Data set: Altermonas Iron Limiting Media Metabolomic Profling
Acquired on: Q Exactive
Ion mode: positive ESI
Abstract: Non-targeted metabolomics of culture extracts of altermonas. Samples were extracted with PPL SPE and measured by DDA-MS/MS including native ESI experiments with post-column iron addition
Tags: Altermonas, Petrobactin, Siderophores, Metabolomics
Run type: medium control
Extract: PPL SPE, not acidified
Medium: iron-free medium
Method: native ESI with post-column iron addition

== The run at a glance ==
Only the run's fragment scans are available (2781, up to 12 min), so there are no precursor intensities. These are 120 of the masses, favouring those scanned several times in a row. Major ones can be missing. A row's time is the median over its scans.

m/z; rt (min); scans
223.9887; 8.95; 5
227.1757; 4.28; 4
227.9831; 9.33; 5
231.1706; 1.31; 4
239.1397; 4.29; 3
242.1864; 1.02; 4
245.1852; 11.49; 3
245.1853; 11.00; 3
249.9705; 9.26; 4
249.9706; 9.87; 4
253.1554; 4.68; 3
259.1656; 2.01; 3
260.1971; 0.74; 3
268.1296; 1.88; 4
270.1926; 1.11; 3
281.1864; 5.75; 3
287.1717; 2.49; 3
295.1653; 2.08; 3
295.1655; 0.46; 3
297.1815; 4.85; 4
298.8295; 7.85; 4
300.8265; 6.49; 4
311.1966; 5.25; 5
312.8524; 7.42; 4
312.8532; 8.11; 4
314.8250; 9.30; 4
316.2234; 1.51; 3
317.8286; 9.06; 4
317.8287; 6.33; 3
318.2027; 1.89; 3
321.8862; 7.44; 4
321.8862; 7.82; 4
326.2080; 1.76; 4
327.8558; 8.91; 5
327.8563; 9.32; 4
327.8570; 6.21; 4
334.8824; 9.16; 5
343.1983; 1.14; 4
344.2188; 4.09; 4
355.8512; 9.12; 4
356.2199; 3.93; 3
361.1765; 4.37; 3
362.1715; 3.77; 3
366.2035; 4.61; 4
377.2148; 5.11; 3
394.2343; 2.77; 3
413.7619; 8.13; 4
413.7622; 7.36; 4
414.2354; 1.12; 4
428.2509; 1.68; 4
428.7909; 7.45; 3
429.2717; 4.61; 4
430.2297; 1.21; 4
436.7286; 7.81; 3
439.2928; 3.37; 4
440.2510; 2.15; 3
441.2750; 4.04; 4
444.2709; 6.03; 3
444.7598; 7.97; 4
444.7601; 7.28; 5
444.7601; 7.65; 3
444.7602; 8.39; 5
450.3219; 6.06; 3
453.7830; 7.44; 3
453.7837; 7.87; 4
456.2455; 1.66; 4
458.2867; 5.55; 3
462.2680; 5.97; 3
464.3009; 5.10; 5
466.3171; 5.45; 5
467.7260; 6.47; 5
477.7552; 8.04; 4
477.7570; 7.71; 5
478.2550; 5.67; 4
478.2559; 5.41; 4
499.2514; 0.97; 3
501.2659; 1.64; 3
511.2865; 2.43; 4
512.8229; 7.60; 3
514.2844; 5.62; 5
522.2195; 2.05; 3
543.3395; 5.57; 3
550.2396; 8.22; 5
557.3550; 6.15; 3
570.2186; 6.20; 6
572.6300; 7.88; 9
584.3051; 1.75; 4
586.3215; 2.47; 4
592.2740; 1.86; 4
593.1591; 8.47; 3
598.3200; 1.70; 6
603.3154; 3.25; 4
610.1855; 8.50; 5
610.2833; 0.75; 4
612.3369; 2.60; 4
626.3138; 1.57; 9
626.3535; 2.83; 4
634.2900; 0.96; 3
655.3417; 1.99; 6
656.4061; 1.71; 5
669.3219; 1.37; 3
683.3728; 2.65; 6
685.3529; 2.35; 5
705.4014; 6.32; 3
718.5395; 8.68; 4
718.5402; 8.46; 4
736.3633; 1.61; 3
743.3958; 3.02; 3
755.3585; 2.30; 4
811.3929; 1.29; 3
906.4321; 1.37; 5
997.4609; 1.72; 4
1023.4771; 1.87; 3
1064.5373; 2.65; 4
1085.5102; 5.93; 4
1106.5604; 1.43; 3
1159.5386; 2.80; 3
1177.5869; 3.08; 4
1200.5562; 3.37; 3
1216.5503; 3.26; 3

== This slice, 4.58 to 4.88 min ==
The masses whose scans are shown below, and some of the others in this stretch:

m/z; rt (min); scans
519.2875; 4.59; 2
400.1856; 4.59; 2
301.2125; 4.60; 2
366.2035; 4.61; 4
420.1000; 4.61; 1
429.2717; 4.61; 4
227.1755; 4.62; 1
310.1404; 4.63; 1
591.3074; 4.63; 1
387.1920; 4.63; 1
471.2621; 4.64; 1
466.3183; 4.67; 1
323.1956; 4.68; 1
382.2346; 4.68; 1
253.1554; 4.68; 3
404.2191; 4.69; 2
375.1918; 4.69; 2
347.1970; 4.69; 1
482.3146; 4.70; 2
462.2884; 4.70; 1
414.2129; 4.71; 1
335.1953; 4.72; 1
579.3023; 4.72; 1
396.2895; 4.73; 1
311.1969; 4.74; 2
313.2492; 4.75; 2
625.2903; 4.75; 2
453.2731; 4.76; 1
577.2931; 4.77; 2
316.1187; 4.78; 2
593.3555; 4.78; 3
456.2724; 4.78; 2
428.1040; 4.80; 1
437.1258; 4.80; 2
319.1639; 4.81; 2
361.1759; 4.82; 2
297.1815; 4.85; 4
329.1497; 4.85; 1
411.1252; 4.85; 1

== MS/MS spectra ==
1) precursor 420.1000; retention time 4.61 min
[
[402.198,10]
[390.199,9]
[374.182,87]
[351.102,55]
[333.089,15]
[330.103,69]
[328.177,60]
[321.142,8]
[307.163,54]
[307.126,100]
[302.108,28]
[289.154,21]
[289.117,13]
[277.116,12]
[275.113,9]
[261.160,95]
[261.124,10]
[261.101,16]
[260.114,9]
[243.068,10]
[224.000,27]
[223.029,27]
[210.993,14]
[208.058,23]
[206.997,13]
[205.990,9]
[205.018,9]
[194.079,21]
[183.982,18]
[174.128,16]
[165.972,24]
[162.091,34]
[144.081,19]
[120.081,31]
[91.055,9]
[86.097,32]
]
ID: Fragments with one fitting formula: 174.128 C12H16N+, 144.081 C10H10N+, 120.081 C8H10N+, 91.055 C7H7+, 86.097 C5H12N+. Often a marker: 120.081 (phenylalanine immonium), 86.097 (leucine or isoleucine immonium); isomers are possible.

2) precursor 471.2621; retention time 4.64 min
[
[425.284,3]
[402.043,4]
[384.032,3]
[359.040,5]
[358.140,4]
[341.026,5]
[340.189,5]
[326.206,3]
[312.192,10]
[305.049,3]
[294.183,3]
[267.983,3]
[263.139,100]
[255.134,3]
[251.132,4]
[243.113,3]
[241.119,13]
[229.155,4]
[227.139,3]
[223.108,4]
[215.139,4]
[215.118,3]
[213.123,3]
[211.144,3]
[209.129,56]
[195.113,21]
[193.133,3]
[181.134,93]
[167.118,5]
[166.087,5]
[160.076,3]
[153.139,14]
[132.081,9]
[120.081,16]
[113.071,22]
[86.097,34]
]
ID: Fragments with one fitting formula: 167.118 C9H15N2O+, 153.139 C9H17N2+, 132.081 C9H10N+, 120.081 C8H10N+, 113.071 C5H9N2O+, 86.097 C5H12N+. Often a marker: 120.081 (phenylalanine immonium), 86.097 (leucine or isoleucine immonium); isomers are possible.

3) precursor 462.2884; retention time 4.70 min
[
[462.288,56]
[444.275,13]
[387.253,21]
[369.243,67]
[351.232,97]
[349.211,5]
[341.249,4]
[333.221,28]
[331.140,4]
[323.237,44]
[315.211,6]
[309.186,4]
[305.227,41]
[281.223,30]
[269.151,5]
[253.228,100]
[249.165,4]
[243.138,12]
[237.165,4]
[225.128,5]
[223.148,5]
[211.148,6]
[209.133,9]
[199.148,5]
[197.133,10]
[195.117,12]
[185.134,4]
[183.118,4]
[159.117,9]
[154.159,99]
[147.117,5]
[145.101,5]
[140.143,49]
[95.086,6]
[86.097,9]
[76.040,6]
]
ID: Fragments with one fitting formula: 159.117 C12H15+, 154.159 C10H20N+, 145.101 C11H13+, 140.143 C9H18N+, 95.086 C7H11+, 86.097 C5H12N+, 76.040 C2H6NO2+.

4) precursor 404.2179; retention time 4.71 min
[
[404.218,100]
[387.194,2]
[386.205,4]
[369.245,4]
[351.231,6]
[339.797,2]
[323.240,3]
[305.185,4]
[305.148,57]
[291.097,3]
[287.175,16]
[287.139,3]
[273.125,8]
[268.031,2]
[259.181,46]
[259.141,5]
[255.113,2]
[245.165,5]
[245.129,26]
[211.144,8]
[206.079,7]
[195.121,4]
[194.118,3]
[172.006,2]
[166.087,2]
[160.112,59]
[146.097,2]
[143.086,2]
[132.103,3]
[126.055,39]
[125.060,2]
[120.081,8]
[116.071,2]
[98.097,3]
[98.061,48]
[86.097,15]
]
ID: Ion formula probably C21H30N3O5+. This ion alone may not settle the call.
Annotated peaks: 86.097 C5H12N+ | 98.061 C5H8NO+ | 98.097 C6H12N+ | 116.071 C5H10NO2+ | 120.081 C8H10N+ | 126.055 C6H8NO2+ | 132.103 C6H14NO2+ | 160.112 C11H14N+ | 194.118 C11H16NO2+ | 211.144 C11H19N2O2+ | 245.129 C14H17N2O2+ | 245.165 C15H21N2O+ | 259.181 C16H23N2O+ | 273.125 C15H17N2O3+ | 287.139 C16H19N2O3+ | 287.175 C17H23N2O2+ | 291.097 C14H15N2O5+ | 305.185 C17H25N2O3+ (C4H5NO2 lost) | 404.218 C21H30N3O5+ (precursor)

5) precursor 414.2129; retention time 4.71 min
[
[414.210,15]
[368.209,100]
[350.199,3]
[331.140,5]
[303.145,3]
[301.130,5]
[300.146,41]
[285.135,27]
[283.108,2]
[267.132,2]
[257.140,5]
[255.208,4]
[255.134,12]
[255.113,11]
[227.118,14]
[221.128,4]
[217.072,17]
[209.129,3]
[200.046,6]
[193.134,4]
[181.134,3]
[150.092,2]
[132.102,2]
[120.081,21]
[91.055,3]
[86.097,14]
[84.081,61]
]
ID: Precursor loses CH2O2 to 368.209. Fragments with one fitting formula: 120.081 C8H10N+, 86.097 C5H12N+, 84.081 C5H10N+. Often a marker: 120.081 (phenylalanine immonium), 84.081 (lysine or pipecolate immonium); isomers are possible.

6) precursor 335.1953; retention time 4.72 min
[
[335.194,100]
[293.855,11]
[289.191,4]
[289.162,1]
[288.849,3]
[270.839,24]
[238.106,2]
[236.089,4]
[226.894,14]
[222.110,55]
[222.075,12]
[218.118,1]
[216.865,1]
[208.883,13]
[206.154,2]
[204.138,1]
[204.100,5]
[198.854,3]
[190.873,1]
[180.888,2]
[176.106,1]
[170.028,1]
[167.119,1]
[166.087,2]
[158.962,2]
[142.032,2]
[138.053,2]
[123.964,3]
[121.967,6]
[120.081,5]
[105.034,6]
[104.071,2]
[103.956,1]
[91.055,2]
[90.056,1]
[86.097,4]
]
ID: Ion formula probably C16H28N2NaO4+. This ion alone may not settle the call.

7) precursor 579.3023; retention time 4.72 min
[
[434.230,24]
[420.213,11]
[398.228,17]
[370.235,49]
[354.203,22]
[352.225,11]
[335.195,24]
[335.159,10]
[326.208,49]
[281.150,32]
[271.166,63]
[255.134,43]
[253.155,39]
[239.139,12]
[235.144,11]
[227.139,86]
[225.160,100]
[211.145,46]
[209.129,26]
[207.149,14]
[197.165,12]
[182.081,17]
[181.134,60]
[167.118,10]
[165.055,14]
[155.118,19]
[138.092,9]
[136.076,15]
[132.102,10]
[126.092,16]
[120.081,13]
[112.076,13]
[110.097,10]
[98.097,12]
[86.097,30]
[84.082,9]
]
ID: Fragments with one fitting formula: 167.118 C9H15N2O+, 155.118 C8H15N2O+, 138.092 C8H12NO+, 136.076 C8H10NO+, 132.102 C6H14NO2+, 126.092 C7H12NO+, 120.081 C8H10N+, 112.076 C6H10NO+, 110.097 C7H12N+, 98.097 C6H12N+, 86.097 C5H12N+, 84.082 C5H10N+. Often a marker: 136.076 (tyrosine immonium), 86.097 (leucine or isoleucine immonium); isomers are possible.

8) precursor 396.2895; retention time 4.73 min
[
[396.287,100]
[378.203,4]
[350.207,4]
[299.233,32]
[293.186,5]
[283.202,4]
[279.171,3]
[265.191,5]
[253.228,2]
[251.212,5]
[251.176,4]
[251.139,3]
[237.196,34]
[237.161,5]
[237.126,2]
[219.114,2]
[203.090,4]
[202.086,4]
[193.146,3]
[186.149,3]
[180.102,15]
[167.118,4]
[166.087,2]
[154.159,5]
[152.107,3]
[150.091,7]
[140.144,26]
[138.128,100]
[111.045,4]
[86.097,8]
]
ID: Fragments with one fitting formula: 154.159 C10H20N+, 140.144 C9H18N+, 138.128 C9H16N+, 86.097 C5H12N+.

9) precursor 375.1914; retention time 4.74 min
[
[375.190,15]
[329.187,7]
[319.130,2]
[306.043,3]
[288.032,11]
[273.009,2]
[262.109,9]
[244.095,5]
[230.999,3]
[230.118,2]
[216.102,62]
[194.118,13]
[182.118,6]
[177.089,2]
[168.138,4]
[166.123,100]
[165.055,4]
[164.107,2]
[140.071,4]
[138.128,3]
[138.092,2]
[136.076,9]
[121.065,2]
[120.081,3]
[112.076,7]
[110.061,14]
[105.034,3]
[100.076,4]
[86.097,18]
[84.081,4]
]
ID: C20H27N2O5+; most likely C20H26N2O5 as [M+H]+. No structure assigned.
Annotated peaks: 86.097 C5H12N+ | 100.076 C5H10NO+ | 110.061 C6H8NO+ | 112.076 C6H10NO+ | 136.076 C8H10NO+ | 166.123 C10H16NO+ | 168.138 C10H18NO+ | 182.118 C10H16NO2+ | 194.118 C11H16NO2+ | 216.102 C13H14NO2+ | 262.109 C14H16NO4+ | 329.187 C19H25N2O3+ (CH2O2 lost) | 375.190 C20H27N2O5+ (precursor)

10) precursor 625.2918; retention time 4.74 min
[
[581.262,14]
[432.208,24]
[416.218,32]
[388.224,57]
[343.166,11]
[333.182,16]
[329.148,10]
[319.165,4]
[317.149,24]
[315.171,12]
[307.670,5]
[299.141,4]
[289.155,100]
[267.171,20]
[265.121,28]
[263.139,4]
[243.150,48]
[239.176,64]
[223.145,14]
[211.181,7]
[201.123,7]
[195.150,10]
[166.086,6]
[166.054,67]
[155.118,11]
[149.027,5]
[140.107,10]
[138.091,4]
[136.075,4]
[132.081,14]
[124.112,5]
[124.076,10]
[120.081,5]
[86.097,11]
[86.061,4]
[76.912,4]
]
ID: Fragments with one fitting formula: 155.118 C8H15N2O+, 132.081 C9H10N+, 124.076 C7H10NO+, 120.081 C8H10N+, 86.097 C5H12N+.

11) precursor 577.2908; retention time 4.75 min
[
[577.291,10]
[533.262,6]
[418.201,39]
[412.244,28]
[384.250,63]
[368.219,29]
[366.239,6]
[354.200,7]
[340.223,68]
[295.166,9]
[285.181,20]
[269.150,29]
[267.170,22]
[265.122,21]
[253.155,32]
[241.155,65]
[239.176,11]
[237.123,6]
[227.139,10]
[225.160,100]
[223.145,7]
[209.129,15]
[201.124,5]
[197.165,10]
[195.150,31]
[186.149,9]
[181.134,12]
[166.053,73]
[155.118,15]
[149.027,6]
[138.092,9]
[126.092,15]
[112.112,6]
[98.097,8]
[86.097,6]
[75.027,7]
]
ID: Formula candidates: C33H41N2O7+ 0.13. Fragments with one fitting formula: 155.118 C8H15N2O+, 138.092 C8H12NO+, 126.092 C7H12NO+, 112.112 C7H14N+, 98.097 C6H12N+, 86.097 C5H12N+.

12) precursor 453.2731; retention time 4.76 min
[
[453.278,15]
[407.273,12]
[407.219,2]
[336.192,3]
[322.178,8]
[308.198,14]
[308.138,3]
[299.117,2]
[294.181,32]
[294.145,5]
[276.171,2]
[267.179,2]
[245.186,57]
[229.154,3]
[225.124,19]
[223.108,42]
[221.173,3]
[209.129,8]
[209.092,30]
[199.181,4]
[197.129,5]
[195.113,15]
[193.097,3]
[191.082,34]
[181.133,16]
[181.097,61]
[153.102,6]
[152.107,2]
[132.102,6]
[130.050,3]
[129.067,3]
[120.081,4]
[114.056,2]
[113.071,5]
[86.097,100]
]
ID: C22H37N4O6+; most likely C22H36N4O6 as [M+H]+. No structure assigned.
Annotated peaks: 86.097 C5H12N+ | 113.071 C5H9N2O+ | 132.102 C6H14NO2+ | 153.102 C8H13N2O+ | 181.097 C9H13N2O2+ | 181.133 C10H17N2O+ | 191.082 C10H11N2O2+ | 195.113 C10H15N2O2+ | 197.129 C10H17N2O2+ | 209.092 C10H13N2O3+ | 209.129 C11H17N2O2+ | 223.108 C11H15N2O3+ | 225.124 C11H17N2O3+ | 245.186 C12H25N2O3+ | 294.145 C14H20N3O4+ | 294.181 C15H24N3O3+ | 308.198 C16H26N3O3+

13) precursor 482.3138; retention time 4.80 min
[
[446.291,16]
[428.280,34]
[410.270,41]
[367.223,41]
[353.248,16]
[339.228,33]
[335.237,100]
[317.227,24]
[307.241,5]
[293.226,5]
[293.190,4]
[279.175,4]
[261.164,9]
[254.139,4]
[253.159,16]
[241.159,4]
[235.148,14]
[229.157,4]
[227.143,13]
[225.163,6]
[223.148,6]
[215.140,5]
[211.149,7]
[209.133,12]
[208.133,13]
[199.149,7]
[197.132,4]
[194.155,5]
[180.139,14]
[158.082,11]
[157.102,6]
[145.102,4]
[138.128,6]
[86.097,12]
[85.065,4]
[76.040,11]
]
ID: Ion formula probably C26H44NO7+. This scan alone may not settle the call.
Annotated peaks: 76.040 C2H6NO2+ | 85.065 C5H9O+ | 86.097 C5H12N+ | 138.128 C9H16N+ | 145.102 C11H13+ | 157.102 C12H13+ | 158.082 C7H12NO3+ | 180.139 C11H18NO+ | 194.155 C12H20NO+ | 197.132 C15H17+ | 199.149 C15H19+ | 208.133 C12H18NO2+ | 209.133 C16H17+ | 211.149 C16H19+ | 223.148 C17H19+ | 225.163 C17H21+ | 227.143 C16H19O+ | 235.148 C18H19+ | 253.159 C18H21O+ | 254.139 C13H20NO4+ | 261.164 C20H21+ | 307.241 C23H31+ | 317.227 C24H29+ | 335.237 C24H31O+ | 353.248 C24H33O2+ | 410.270 C26H36NO3+ | 428.280 C26H38NO4+ (3 H2O lost) | 446.291 C26H40NO5+ (2 H2O lost)

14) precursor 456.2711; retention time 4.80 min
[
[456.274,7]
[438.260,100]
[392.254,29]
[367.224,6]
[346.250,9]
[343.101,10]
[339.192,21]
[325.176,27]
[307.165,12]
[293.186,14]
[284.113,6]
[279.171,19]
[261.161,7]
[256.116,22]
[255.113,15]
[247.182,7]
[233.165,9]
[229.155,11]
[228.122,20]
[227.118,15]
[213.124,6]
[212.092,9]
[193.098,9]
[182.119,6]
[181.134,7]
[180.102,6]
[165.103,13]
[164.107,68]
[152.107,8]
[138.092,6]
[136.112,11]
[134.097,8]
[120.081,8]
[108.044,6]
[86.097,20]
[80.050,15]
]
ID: Ion formula probably C22H38N3O7+. This scan alone may not settle the call.
Annotated peaks: 80.050 C5H6N+ | 86.097 C5H12N+ | 108.044 C6H6NO+ | 120.081 C8H10N+ | 134.097 C9H12N+ | 136.112 C9H14N+ | 138.092 C8H12NO+ | 152.107 C9H14NO+ | 164.107 C10H14NO+ | 165.103 C9H13N2O+ | 180.102 C10H14NO2+ | 181.134 C10H17N2O+ | 182.119 C10H16NO2+ | 193.098 C10H13N2O2+ | 212.092 C10H14NO4+ | 213.124 C10H17N2O3+ | 227.118 C14H15N2O+ | 229.155 C11H21N2O3+ | 233.165 C14H21N2O+ | 247.182 C15H23N2O+ | 261.161 C15H21N2O2+ | 279.171 C15H23N2O3+ | 284.113 C13H18NO6+ | 293.186 C16H25N2O3+ | 307.165 C16H23N2O4+ | 325.176 C16H25N2O5+ | 339.192 C17H27N2O5+ | 346.250 C20H32N3O2+ | 367.224 C19H31N2O5+ (C3H7NO2 lost) | 392.254 C21H34N3O4+ (CH2O2 + H2O lost) | 438.260 C22H36N3O6+ (H2O lost) | 456.274 C22H38N3O7+ (precursor)

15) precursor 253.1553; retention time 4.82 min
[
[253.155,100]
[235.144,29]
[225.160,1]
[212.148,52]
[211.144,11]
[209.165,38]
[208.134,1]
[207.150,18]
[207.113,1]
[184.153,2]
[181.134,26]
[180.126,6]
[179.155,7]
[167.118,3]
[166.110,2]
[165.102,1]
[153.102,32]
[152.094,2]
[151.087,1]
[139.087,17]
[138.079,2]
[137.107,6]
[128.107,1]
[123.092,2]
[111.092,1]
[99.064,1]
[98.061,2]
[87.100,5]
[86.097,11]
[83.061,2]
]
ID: Ion formula probably C13H21N2O3+. This ion alone may not settle the call.
Annotated peaks: 83.061 C4H7N2+ | 86.097 C5H12N+ | 137.107 C8H13N2+ | 139.087 C7H11N2O+ | 153.102 C8H13N2O+ | 167.118 C9H15N2O+ (C4H6O2 lost) | 179.155 C11H19N2+ (C2H2O3 lost) | 180.126 C10H16N2O+• | 181.134 C10H17N2O+ (C3H4O2 lost) | 207.150 C12H19N2O+ (CH2O2 lost) | 209.165 C12H21N2O+ (CO2 lost) | 211.144 C11H19N2O2+ (C2H2O lost) | 235.144 C13H19N2O2+ (H2O lost) | 253.155 C13H21N2O3+ (precursor)

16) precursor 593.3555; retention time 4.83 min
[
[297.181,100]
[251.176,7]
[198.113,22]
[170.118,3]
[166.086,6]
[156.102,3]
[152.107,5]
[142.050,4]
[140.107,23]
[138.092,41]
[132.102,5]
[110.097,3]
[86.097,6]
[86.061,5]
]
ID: The ion at 297.181 would be the monomer if this is a proton-bound dimer. Formula candidates: C30H49N4O8+ 0.18. Fragments with one fitting formula: 140.107 C8H14NO+, 138.092 C8H12NO+, 86.097 C5H12N+, 86.061 C4H8NO+.

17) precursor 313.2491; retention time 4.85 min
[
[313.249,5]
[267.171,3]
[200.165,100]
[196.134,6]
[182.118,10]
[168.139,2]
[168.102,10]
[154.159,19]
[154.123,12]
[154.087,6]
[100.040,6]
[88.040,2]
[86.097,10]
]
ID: C17H33N2O3+; most likely C17H32N2O3 as [M+H]+. No structure assigned.
Annotated peaks: 86.097 C5H12N+ | 100.040 C4H6NO2+ | 154.087 C8H12NO2+ | 154.123 C9H16NO+ | 154.159 C10H20N+ | 168.102 C9H14NO2+ | 182.118 C10H16NO2+ | 196.134 C11H18NO2+ | 200.165 C11H22NO2+ | 313.249 C17H33N2O3+ (precursor)

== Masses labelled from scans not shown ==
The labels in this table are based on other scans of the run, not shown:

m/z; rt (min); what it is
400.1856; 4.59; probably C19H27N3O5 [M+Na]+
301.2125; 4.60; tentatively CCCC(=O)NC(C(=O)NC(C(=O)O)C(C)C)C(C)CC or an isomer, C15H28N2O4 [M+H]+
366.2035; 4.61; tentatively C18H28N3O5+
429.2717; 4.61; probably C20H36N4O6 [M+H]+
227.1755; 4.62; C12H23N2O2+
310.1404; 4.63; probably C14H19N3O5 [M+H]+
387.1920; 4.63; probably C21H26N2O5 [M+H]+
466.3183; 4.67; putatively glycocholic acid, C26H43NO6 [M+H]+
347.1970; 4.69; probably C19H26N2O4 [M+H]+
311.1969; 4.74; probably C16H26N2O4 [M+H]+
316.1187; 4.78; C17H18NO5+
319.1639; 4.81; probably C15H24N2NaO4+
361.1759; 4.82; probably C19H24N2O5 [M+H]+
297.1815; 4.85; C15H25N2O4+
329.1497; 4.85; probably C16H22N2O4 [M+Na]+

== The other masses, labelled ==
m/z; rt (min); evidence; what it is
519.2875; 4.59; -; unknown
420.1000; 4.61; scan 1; unknown
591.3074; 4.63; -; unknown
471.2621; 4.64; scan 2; unknown
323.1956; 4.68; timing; probably [M+Na]+ of the molecule that gives 301.2125 (tentatively CCCC(=O)NC(C(=O)NC(C(=O)O)C(C)C)C(C)CC or an isomer)
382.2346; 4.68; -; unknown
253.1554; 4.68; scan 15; tentatively C13H21N2O3+
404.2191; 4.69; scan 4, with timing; probably [M+NH4]+ of the molecule that gives 387.1920 (C21H26N2O5)
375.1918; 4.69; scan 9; probably C20H26N2O5 [M+H]+
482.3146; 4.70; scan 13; tentatively C26H44NO7+
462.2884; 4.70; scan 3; unknown
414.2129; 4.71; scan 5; unknown
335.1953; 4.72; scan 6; tentatively C16H28N2NaO4+
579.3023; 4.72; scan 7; unknown
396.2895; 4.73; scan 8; unknown
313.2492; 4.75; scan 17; probably C17H32N2O3 [M+H]+
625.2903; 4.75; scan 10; unknown
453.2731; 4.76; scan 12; probably C22H36N4O6 [M+H]+
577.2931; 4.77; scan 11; unknown
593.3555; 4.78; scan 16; unknown
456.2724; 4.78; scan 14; tentatively C22H38N3O7+
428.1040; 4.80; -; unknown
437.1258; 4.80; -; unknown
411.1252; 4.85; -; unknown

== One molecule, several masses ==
- At 4.60 min, 2 masses probably come from one molecule, tentatively CCCC(=O)NC(C(=O)NC(C(=O)O)C(C)C)C(C)CC or an isomer (C15H28N2O4): 301.2125 [M+H]+ and 323.1956 [M+Na]+.
- At 4.63 min, 2 masses probably come from one molecule, C21H26N2O5: 387.1920 [M+H]+ and 404.2191 [M+NH4]+.